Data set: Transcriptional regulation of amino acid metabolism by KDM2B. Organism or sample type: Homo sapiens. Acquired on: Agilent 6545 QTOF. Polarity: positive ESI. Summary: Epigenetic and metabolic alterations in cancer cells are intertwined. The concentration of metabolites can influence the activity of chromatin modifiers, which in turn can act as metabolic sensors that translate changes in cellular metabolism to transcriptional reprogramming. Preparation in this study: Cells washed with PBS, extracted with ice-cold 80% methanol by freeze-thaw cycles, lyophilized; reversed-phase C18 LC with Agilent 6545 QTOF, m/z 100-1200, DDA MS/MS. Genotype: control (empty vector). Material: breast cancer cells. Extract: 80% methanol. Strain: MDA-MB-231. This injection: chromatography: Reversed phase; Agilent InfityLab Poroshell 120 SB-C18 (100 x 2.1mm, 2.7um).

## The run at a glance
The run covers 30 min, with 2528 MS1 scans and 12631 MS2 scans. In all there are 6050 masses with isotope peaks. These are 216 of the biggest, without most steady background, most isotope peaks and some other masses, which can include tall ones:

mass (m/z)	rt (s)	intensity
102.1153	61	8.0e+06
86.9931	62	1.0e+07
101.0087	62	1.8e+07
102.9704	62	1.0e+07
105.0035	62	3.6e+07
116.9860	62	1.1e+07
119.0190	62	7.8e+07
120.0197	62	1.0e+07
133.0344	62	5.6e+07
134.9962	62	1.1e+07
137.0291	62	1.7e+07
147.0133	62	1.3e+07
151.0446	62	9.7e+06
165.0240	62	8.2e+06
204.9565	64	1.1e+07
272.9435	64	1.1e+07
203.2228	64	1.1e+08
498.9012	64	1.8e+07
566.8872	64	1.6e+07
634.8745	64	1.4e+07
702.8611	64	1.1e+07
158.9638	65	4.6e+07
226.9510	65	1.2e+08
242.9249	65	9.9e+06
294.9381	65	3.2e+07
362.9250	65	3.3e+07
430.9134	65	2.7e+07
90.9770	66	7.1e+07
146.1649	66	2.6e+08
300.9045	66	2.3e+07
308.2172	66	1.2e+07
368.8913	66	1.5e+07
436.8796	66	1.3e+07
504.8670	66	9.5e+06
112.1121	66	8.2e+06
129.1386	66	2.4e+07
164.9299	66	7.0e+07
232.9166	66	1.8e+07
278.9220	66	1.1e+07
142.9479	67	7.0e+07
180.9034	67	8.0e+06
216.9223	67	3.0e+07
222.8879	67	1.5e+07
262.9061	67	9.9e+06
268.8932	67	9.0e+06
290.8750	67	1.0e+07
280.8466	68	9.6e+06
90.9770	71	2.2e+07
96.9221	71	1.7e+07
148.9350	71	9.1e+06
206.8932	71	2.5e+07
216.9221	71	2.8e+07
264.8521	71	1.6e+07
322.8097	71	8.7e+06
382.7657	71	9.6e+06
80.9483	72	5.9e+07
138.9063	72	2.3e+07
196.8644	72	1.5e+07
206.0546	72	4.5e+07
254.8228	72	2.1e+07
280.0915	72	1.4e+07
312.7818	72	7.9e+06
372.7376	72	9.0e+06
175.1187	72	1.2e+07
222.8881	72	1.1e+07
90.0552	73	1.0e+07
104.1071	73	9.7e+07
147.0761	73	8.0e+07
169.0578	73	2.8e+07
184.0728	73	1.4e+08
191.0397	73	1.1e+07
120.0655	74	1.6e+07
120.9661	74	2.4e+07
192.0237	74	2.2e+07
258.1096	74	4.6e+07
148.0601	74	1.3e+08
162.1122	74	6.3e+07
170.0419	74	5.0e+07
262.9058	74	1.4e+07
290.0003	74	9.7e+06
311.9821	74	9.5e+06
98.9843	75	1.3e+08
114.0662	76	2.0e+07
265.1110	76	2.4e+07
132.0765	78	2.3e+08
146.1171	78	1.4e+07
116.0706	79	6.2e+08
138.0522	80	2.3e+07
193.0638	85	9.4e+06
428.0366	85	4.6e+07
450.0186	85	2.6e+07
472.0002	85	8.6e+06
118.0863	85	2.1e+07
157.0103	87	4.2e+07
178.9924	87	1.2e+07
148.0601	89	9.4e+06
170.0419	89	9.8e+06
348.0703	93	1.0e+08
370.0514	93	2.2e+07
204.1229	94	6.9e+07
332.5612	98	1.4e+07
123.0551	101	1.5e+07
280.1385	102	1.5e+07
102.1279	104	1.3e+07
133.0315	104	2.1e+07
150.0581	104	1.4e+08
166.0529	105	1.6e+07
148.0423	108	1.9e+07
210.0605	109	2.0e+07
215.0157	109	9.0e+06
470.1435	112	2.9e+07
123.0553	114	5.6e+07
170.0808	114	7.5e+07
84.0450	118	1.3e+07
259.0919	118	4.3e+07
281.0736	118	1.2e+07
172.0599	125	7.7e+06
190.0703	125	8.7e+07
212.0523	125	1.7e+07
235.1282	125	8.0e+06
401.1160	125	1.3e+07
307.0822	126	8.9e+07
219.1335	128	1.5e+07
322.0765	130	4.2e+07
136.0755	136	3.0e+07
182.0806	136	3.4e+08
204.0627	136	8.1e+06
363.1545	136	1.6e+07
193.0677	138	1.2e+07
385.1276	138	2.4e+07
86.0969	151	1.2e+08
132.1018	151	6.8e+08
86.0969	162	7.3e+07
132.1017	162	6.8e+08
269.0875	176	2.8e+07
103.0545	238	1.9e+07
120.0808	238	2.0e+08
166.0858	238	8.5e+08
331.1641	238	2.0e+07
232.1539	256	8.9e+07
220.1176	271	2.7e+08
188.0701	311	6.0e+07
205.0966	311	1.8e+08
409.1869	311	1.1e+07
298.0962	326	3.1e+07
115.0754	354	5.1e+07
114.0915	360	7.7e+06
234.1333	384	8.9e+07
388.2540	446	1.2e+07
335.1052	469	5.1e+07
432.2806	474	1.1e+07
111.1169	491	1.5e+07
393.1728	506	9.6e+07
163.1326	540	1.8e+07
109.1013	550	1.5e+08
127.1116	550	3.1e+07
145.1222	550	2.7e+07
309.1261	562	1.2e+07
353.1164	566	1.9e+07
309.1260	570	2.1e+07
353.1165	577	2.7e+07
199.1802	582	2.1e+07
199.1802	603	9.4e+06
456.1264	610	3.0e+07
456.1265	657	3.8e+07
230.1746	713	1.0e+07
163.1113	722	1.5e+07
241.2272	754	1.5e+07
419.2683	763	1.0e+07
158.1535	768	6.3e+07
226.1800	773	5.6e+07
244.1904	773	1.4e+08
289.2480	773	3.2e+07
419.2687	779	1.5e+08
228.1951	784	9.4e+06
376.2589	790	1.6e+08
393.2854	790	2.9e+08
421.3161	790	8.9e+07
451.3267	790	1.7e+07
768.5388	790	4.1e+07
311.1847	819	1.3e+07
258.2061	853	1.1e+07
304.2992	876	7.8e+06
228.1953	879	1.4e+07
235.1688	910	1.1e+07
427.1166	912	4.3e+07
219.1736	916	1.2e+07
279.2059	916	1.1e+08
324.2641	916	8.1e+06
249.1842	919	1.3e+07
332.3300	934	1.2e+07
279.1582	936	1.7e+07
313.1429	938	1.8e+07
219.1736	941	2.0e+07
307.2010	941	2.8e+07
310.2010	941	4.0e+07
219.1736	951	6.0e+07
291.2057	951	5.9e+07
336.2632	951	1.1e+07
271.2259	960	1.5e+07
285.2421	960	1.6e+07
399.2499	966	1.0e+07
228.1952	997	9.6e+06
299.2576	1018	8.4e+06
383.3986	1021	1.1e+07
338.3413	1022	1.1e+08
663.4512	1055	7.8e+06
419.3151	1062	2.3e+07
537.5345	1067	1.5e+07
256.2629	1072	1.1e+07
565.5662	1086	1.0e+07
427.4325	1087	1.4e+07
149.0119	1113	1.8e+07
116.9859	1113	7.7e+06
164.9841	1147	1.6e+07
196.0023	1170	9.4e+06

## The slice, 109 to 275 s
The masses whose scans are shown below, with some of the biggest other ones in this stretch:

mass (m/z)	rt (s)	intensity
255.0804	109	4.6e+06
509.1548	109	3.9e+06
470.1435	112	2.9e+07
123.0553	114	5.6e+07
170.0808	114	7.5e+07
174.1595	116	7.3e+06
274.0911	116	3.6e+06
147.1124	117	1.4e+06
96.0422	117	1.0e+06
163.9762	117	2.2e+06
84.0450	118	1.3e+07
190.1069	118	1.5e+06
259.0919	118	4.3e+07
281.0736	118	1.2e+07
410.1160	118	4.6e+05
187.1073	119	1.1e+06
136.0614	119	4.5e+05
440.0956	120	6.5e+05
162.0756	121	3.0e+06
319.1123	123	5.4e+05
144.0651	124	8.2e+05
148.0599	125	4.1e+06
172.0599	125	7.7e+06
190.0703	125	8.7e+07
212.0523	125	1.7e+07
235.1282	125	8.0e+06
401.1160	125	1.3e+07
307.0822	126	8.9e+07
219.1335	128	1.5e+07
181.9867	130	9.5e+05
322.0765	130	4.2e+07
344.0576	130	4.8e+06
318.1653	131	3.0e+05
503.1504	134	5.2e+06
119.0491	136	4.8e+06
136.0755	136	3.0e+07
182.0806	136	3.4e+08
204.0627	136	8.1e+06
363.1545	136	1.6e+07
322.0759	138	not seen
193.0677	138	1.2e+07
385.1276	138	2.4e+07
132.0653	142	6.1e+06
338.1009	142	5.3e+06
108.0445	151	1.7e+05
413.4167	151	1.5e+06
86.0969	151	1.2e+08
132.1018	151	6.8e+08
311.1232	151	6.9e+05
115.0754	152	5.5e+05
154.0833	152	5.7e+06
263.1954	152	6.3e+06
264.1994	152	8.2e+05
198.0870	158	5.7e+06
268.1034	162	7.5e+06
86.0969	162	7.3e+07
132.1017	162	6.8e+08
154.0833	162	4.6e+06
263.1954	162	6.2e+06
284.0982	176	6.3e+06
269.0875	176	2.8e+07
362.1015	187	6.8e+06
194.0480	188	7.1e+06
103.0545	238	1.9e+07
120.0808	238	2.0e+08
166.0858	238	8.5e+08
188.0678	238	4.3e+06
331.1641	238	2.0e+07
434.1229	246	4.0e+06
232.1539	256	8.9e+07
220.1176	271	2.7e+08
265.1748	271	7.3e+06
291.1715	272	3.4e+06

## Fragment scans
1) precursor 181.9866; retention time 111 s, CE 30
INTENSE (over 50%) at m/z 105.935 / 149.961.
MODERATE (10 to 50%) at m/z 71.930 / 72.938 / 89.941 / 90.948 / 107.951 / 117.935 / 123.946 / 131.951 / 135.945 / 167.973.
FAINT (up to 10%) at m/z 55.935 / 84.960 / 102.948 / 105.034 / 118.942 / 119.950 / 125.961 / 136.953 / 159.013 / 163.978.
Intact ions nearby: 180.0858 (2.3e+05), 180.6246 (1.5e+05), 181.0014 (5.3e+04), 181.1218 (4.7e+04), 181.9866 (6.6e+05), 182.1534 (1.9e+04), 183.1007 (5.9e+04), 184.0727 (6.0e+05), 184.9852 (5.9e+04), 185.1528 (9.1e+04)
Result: Likely inorganic or metal-containing ion.

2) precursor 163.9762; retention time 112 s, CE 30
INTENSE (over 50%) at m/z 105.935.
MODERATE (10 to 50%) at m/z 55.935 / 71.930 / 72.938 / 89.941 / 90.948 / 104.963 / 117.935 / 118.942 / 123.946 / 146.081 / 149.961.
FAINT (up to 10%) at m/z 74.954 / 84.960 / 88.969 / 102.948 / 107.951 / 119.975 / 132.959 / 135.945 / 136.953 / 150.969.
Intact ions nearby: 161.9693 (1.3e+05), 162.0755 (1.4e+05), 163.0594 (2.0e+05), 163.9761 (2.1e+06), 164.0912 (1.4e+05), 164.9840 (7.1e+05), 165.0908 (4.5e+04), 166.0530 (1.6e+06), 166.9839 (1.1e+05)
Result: Likely inorganic or metal-containing ion.

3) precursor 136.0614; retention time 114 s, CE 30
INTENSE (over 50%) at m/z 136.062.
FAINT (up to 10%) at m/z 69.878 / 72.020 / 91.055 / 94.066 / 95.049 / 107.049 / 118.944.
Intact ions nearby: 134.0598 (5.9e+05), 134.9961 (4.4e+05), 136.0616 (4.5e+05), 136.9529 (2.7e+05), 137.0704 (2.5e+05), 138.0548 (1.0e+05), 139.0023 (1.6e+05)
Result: The ion is C5H6N5+. A better scan would help confirm this.

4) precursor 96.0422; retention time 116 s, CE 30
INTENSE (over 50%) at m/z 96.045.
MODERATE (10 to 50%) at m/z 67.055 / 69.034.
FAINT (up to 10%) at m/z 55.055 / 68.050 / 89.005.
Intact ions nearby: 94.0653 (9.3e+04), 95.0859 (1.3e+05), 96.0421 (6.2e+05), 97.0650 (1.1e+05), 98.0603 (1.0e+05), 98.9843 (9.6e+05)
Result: Ion formula probably C5H6NO+.

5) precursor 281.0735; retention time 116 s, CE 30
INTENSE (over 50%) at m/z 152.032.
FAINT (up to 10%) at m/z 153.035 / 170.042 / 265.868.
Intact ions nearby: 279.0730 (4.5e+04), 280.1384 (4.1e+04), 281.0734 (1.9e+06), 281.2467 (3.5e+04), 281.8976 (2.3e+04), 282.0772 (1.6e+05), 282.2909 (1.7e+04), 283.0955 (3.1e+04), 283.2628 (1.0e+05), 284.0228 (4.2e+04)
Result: Ion formula probably C10H14N2NaO6+.
Assigned peaks:
  152.032: C5H7NNaO3+

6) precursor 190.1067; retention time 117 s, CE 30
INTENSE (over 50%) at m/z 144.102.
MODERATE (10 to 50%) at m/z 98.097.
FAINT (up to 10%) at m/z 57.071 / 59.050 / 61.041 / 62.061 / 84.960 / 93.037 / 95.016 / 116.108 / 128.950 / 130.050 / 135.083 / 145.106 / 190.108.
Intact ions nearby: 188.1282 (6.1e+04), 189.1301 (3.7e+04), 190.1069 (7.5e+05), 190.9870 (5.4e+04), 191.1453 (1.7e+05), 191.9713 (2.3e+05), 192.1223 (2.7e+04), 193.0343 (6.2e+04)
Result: The ion is C8H16NO4+. Likely class: Carboxylic acids and derivatives.
Assigned peaks:
  190.108: precursor
  144.102: C7H14NO2+
  130.050: C5H8NO3+
  98.097: C6H12N+

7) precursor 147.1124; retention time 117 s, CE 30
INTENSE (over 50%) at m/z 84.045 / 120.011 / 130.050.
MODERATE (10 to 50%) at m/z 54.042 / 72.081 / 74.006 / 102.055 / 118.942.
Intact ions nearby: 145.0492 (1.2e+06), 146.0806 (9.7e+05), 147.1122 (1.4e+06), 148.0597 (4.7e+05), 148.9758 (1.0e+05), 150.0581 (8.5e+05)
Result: The ion is C6H15N2O2+. Much of the strong signal is not assigned to this ion.

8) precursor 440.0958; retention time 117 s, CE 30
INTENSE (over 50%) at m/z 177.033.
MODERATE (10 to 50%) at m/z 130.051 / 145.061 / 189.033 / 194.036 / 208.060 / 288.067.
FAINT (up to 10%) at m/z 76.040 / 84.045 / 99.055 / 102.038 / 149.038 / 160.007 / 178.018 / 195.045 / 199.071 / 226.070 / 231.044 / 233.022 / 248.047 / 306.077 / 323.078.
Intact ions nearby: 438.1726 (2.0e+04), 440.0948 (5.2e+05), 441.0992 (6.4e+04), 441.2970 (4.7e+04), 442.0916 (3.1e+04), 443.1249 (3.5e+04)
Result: Ion formula probably C14H22N3O11S+.
Assigned peaks:
  306.077: C10H16N3O6S+
  288.067: C10H14N3O5S+
  231.044: C8H11N2O4S+
  178.018: C5H8NO4S+
  160.007: C5H6NO3S+
  145.061: C5H9N2O3+
  130.051: C5H8NO3+
  102.038: C4H8NS+
  99.055: C4H7N2O+
  84.045: C4H6NO+
  76.040: C2H6NO2+
Structure candidates for C14H21N3O11S [M+H]+, most likely first:
  0.15 NC(CCC(=O)NC(CS(=O)C(CC(=O)O)C(=O)O)C(=O)NCC(=O)O)C(=O)O (in silico)
  0.85 something else

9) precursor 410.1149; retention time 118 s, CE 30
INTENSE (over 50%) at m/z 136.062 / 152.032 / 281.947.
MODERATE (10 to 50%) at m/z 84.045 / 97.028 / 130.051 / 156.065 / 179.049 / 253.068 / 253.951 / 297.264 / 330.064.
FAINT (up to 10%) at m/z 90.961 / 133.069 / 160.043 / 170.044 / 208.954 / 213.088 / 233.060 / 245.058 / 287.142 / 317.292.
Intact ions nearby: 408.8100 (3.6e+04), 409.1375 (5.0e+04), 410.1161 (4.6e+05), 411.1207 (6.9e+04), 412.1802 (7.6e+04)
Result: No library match. No confident formula. By mass alone: 136.062 C5H6N5+, 84.045 C4H6NO+. Possible markers: 136.062 (protonated adenine), 84.045 (glutamate or glutamine fragment).

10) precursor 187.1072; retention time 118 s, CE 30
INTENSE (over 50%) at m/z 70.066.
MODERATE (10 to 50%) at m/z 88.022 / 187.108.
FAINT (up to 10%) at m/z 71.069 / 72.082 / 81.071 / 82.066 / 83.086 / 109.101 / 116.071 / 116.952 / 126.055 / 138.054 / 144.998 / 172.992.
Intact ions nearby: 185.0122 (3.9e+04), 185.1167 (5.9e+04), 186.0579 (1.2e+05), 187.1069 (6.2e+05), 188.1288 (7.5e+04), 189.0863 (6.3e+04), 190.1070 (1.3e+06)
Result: The ion is C8H15N2O3+. Another ion of the same compound would help confirm this.
Assigned peaks:
  187.108: precursor
  70.066: C4H8N+

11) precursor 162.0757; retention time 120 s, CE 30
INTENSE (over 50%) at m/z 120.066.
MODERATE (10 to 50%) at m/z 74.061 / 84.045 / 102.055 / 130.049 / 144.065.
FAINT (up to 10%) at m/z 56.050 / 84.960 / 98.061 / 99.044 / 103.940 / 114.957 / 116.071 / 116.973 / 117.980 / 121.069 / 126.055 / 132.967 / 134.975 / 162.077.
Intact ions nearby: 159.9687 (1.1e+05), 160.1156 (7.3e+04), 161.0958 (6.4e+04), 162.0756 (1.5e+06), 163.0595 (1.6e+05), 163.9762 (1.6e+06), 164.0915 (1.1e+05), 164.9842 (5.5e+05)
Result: Likely formula C6H11NO4 ([M+H]+, ion C6H12NO4+). Likely class: Carboxylic acids and derivatives.
Assigned peaks:
  162.077: precursor
  144.065: C6H10NO3+
  130.049: C5H8NO3+
  120.066: C4H10NO3+
  116.071: C5H10NO2+
  102.055: C4H8NO2+
  98.061: C5H8NO+
  84.045: C4H6NO+
  74.061: C3H8NO+
  56.050: C3H6N+
Structure candidates for C6H11NO4 [M+H]+, most likely first:
  0.35 N-acetyl-threonine, CC(=O)NC(C(=O)O)C(C)O
  0.65 something else

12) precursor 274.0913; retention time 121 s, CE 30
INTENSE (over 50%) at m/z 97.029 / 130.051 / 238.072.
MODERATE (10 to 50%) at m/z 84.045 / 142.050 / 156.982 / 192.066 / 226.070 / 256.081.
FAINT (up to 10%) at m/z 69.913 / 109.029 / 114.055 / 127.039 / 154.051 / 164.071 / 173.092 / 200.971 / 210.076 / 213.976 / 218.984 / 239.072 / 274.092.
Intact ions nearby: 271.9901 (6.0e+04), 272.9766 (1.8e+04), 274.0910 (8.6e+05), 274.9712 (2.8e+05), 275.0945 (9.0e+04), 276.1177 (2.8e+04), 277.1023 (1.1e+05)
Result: The ion is C11H16NO7+. Likely class: Carboxylic acids and derivatives.
Assigned peaks:
  274.092: precursor
  238.072: C11H12NO5+
  192.066: C10H10NO3+
  164.071: C9H10NO2+
  154.051: C7H8NO3+
  142.050: C6H8NO3+
  130.051: C5H8NO3+
  127.039: C6H7O3+
  114.055: C5H8NO2+
  109.029: C6H5O2+
  97.029: C5H5O2+
  84.045: C4H6NO+
Structure candidates for C11H17NO8 [M+H-H2O]+, most likely first:
  0.12 N-Fructosyl pyroglutamate, O=C(O)C1CCC(=O)N1CC1(O)OC(CO)C(O)C1O
  0.07 O=C(O)C1CCC(=O)N1CC1(O)OCC(O)C(O)C1O
  0.04 O=C(CN1C(=O)CCC1C(=O)O)C(O)C(O)C(O)CO
  0.77 something else

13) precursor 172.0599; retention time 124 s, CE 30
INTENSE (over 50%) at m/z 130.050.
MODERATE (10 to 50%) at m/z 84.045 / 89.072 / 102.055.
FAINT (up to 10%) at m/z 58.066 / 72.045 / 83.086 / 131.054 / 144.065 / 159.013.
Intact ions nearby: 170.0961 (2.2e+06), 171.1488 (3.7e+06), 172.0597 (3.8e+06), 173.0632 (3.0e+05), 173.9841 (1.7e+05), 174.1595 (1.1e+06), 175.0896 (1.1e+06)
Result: The ion is C7H10NO4+. Likely class: Carboxylic acids and derivatives. May be an in-source fragment.
Assigned peaks:
  130.050: C5H8NO3+
  102.055: C4H8NO2+
  84.045: C4H6NO+
  72.045: C3H6NO+

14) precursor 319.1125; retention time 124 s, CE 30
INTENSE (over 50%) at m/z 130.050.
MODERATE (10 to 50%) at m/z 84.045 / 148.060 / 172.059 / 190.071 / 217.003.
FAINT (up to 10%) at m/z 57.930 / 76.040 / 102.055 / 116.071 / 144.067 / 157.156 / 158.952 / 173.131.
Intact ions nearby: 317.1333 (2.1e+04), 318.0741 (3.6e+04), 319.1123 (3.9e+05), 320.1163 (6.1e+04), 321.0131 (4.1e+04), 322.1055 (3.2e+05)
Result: Likely formula C12H18N2O8 ([M+H]+, ion C12H19N2O8+). Likely class: Carboxylic acids and derivatives.
Assigned peaks:
  190.071: C7H12NO5+
  130.050: C5H8NO3+
  116.071: C5H10NO2+
  102.055: C4H8NO2+
  84.045: C4H6NO+
  76.040: C2H6NO2+

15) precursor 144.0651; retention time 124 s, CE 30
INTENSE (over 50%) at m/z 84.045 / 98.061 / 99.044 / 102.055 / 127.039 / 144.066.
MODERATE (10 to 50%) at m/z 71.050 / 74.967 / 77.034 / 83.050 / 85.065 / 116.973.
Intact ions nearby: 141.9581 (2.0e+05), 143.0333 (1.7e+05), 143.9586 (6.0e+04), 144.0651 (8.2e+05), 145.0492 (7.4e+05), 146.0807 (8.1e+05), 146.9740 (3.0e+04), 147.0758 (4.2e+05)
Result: The ion is C6H10NO3+.
Assigned peaks:
  144.066: precursor
  127.039: C6H7O3+
  102.055: C4H8NO2+
  99.044: C5H7O2+
  98.061: C5H8NO+
  85.065: C5H9O+
  84.045: C4H6NO+
  83.050: C5H7O+
  71.050: C4H7O+

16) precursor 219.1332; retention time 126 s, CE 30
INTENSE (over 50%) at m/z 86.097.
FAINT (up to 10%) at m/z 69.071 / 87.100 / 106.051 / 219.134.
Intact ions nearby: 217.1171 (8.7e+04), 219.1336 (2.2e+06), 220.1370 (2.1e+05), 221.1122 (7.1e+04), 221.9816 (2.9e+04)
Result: Likely formula C9H18N2O4 ([M+H]+, ion C9H19N2O4+). Likely class: Carboxylic acids and derivatives.
Assigned peaks:
  219.134: precursor
  86.097: C5H12N+
Structure candidates for C9H18N2O4 [M+H]+, most likely first:
  0.17 isoleucylserine, CCC(C)C(N)C(=O)NC(CO)C(=O)O
  0.83 something else

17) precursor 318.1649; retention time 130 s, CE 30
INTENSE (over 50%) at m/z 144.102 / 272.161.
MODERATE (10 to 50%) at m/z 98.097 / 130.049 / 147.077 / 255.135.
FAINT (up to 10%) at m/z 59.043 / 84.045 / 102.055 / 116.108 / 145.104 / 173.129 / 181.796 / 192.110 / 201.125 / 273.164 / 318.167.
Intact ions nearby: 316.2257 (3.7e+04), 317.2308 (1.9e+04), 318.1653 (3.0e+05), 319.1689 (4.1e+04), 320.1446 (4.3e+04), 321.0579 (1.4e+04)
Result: Likely formula C13H23N3O6 ([M+H]+, ion C13H24N3O6+). Likely class: Carboxylic acids and derivatives.
Assigned peaks:
  318.167: precursor
  272.161: C12H22N3O4+
  255.135: C12H19N2O4+
  173.129: C8H17N2O2+
  147.077: C5H11N2O3+
  144.102: C7H14NO2+
  130.049: C5H8NO3+
  98.097: C6H12N+
  84.045: C4H6NO+

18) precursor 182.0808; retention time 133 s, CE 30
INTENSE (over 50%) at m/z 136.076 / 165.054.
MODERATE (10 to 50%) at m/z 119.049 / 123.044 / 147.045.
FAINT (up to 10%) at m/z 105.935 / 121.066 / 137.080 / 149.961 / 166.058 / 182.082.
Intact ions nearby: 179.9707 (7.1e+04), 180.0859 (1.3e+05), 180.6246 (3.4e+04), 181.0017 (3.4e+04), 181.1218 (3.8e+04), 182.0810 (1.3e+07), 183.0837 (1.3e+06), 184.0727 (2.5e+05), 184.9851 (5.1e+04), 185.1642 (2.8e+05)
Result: Tyrosine, C9H11NO3, [M+H]+, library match (level 2). SMILES NC(Cc1ccc(O)cc1)C(=O)O. Class: Organic acids and derivatives / Carboxylic acids and derivatives.
Assigned peaks:
  182.082: precursor
  165.054: C9H9O3+
  147.045: C9H7O2+
  136.076: C8H10NO+
  123.044: C7H7O2+
  119.049: C8H7O+

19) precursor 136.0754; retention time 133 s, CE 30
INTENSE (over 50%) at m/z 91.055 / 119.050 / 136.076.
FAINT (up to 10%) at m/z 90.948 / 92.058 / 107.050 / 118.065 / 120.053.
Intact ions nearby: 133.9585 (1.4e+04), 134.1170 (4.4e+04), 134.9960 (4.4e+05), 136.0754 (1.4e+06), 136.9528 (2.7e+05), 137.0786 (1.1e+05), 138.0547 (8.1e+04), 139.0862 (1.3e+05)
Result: Appears at about the same time as scan 18, which has this ion among its fragments, so it may be a piece formed before the scan. From this scan alone: The ion is C8H10NO+. May be an in-source fragment.
Assigned peaks:
  136.076: precursor
  119.050: C8H7O+
  118.065: C8H8N+
  107.050: C7H7O+
  91.055: C7H7+

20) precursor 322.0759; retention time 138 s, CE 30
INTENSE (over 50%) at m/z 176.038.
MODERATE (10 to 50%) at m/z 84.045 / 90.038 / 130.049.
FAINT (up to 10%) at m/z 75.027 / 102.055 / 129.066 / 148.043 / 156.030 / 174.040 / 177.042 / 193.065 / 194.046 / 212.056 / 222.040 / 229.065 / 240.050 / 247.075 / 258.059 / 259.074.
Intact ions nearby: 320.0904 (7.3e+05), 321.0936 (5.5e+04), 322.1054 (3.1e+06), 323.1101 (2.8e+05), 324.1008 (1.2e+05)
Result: The ion is C11H16NO10+. A better scan would help confirm this. Much of the strong signal is not assigned to this ion.

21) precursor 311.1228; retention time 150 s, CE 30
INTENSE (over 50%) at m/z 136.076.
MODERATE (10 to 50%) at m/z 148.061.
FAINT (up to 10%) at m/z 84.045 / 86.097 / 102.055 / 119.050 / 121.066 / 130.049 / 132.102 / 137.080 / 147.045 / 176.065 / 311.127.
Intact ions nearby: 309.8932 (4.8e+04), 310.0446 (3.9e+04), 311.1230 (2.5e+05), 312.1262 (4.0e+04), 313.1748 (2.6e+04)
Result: Tentatively tyrosylglutamic acid, NC(Cc1ccc(O)cc1)C(=O)NC(CCC(=O)O)C(=O)O or a related isomer (C14H18N2O6, [M+H]+). Likely class: Carboxylic acids and derivatives.
Assigned peaks:
  311.127: precursor
  148.061: C5H10NO4+
  136.076: C8H10NO+
  84.045: C4H6NO+

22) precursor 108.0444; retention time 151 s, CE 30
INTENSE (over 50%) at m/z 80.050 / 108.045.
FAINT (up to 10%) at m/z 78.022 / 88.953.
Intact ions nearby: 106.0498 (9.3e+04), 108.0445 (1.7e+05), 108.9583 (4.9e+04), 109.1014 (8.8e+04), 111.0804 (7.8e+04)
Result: Ion formula probably C6H6NO+.
Assigned peaks:
  108.045: precursor
  80.050: C5H6N+
Structure candidates for C6H5NO [M+H]+, most likely first:
  0.18 Pyridine-3-carbaldehyde, O=Cc1cccnc1
  0.82 something else

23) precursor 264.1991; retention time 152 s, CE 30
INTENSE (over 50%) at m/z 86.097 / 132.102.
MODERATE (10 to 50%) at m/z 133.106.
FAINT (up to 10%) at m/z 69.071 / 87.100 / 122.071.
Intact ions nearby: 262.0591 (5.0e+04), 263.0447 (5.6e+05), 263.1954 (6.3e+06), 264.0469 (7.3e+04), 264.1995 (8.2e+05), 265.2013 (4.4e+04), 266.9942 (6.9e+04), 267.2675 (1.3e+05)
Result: The ion is C12H27N2O4+. What was isolated is the M+1 isotope of that ion.

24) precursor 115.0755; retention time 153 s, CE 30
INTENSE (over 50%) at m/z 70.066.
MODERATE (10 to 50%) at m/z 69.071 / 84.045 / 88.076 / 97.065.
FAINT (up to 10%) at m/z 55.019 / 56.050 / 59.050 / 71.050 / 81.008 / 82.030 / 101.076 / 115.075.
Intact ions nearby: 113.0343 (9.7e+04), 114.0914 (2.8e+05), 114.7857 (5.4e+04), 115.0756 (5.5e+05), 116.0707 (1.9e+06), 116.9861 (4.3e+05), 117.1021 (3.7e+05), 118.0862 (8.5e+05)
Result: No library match. No confident formula. Mass differences fit H2O to 97.065, CH2O2 to 69.071. By mass alone: 97.065 C6H9O+, 70.066 C4H8N+, 56.050 C3H6N+. Possible markers: 70.066 (proline immonium).

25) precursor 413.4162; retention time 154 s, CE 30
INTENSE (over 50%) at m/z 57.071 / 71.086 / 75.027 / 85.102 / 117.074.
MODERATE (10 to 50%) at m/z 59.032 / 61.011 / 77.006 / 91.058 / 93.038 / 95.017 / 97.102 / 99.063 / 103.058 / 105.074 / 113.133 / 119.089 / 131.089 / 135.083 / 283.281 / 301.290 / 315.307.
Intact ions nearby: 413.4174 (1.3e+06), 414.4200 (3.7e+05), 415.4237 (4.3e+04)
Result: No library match. No confident formula. By mass alone: 113.133 C8H17+, 97.102 C7H13+, 85.102 C6H13+, 71.086 C5H11+.

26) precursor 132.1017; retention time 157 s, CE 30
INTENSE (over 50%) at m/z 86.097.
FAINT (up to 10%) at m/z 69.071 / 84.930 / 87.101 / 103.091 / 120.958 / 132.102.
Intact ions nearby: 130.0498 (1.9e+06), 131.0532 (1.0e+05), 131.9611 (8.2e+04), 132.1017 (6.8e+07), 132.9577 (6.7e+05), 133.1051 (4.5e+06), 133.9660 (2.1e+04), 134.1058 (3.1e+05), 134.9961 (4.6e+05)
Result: Tentatively Leucine, CC(C)CC(N)C(=O)O or a related isomer (C6H13NO2, [M+H]+). Likely class: Carboxylic acids and derivatives.
Assigned peaks:
  132.102: precursor
  86.097: C5H12N+
  69.071: C5H9+

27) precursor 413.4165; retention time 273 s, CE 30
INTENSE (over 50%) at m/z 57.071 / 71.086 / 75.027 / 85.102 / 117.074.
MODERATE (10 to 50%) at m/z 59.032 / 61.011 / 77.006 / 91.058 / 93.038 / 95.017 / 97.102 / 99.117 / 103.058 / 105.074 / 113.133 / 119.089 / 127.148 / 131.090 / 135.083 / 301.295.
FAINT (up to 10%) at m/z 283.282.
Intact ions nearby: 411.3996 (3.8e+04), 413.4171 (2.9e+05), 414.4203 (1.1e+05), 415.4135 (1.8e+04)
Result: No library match. No confident formula. By mass alone: 113.133 C8H17+, 99.117 C7H15+, 97.102 C7H13+, 85.102 C6H13+, 71.086 C5H11+.

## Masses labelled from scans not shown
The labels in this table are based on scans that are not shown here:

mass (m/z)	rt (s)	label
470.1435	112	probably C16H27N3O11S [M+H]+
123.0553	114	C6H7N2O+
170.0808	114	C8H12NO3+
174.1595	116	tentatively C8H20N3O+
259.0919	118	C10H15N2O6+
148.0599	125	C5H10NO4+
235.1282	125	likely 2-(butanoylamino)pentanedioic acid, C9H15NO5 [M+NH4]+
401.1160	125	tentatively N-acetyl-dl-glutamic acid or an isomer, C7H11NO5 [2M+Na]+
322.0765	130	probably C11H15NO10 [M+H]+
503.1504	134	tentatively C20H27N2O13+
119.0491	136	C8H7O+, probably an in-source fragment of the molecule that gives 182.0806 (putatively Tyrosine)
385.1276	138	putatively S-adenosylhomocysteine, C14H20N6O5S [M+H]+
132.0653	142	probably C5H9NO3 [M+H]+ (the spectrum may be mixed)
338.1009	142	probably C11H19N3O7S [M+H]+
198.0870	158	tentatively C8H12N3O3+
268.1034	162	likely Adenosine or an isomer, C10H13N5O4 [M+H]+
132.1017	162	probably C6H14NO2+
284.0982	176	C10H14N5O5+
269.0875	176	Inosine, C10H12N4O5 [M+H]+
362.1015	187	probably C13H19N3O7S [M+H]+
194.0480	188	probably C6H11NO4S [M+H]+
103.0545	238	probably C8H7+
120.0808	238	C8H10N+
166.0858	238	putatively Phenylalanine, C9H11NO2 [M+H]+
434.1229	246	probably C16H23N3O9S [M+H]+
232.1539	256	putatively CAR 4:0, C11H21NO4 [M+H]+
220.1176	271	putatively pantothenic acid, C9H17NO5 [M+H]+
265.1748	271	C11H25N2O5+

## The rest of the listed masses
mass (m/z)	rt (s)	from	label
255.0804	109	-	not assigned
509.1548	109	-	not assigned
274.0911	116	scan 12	C11H16NO7+
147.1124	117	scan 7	probably C6H15N2O2+ (the spectrum may be mixed)
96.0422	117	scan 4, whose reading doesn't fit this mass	not assigned
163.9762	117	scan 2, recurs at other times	probably an inorganic or metal-containing ion (perhaps background, or a peak's tail)
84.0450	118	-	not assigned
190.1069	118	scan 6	C8H16NO4+
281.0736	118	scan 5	tentatively C10H14N2NaO6+
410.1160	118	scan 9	not assigned
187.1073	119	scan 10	probably C8H15N2O3+
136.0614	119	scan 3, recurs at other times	probably C5H6N5+ (perhaps background, or a peak's tail)
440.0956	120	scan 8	tentatively C14H22N3O11S+
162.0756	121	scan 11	probably C6H11NO4 [M+H]+
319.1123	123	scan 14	probably C12H18N2O8 [M+H]+
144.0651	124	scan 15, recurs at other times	C6H10NO3+ (perhaps background, or a peak's tail)
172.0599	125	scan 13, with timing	probably [M+H-H2O]+ of the molecule that gives 401.1160 (tentatively N-acetyl-dl-glutamic acid or an isomer)
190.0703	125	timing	probably [M+H]+ of the molecule that gives 401.1160 (tentatively N-acetyl-dl-glutamic acid or an isomer)
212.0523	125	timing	probably [M+Na]+ of the molecule that gives 401.1160 (tentatively N-acetyl-dl-glutamic acid or an isomer)
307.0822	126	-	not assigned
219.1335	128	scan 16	probably C9H18N2O4 [M+H]+
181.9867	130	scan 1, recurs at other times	probably an inorganic or metal-containing ion (perhaps background, or a peak's tail)
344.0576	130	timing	probably [M+Na]+ of the molecule that gives 322.0765 (C11H15NO10)
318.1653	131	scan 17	probably C13H23N3O6 [M+H]+
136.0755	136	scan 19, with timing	C8H10NO+, probably an in-source fragment of the molecule that gives 182.0806 (putatively Tyrosine)
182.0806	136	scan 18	putatively Tyrosine, C9H11NO3 [M+H]+
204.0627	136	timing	probably [M+Na]+ of the molecule that gives 182.0806 (putatively Tyrosine)
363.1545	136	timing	probably [2M+H]+ of the molecule that gives 182.0806 (putatively Tyrosine)
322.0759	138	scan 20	probably C11H16NO10+ (the spectrum may be mixed) (not in the survey scan, so doubtful)
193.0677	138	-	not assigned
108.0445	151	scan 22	tentatively C6H6NO+
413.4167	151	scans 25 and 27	not assigned
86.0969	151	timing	probably an in-source fragment of the molecule that gives 132.1018 (tentatively Leucine or an isomer)
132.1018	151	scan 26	tentatively Leucine or an isomer, C6H13NO2 [M+H]+
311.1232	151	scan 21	tentatively tyrosylglutamic acid or an isomer, C14H18N2O6 [M+H]+
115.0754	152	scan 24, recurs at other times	not assigned (perhaps background, or a peak's tail)
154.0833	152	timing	probably [M+Na]+ of the molecule that gives 132.1018 (tentatively Leucine or an isomer)
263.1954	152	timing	probably [2M+H]+ of the molecule that gives 132.1018 (tentatively Leucine or an isomer)
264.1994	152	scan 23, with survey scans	probably an isotope peak of 263.1954
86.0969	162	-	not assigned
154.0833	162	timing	probably [M+Na]+ of the molecule that gives 132.1017 (C6H13NO2)
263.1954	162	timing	probably [2M+H]+ of the molecule that gives 132.1017 (C6H13NO2)
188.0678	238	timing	probably [M+Na]+ of the molecule that gives 166.0858 (putatively Phenylalanine)
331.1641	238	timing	probably [2M+H]+ of the molecule that gives 166.0858 (putatively Phenylalanine)
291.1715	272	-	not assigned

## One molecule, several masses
- At 125 s, 4 masses probably come from one molecule, tentatively N-acetyl-dl-glutamic acid or an isomer (C7H11NO5): 401.1160 [2M+Na]+, 190.0703 [M+H]+, 212.0523 [M+Na]+ and 172.0599 [M+H-H2O]+.
- At 130 s, 2 masses probably come from one molecule, C11H15NO10: 322.0765 [M+H]+ and 344.0576 [M+Na]+.
- At 136 s, 5 masses probably come from one molecule, putatively Tyrosine (C9H11NO3): 182.0806 [M+H]+, 204.0627 [M+Na]+, 363.1545 [2M+H]+, 119.0491 fragment and 136.0755 fragment.
- At 151 s, 4 masses probably come from one molecule, tentatively Leucine or an isomer (C6H13NO2): 132.1018 [M+H]+, 154.0833 [M+Na]+, 263.1954 [2M+H]+ and 86.0969 fragment.
- At 162 s, 3 masses probably come from one molecule, C6H13NO2: 132.1017 [M+H]+, 154.0833 [M+Na]+ and 263.1954 [2M+H]+.
- At 238 s, 3 masses probably come from one molecule, putatively Phenylalanine (C9H11NO2): 166.0858 [M+H]+, 188.0678 [M+Na]+ and 331.1641 [2M+H]+.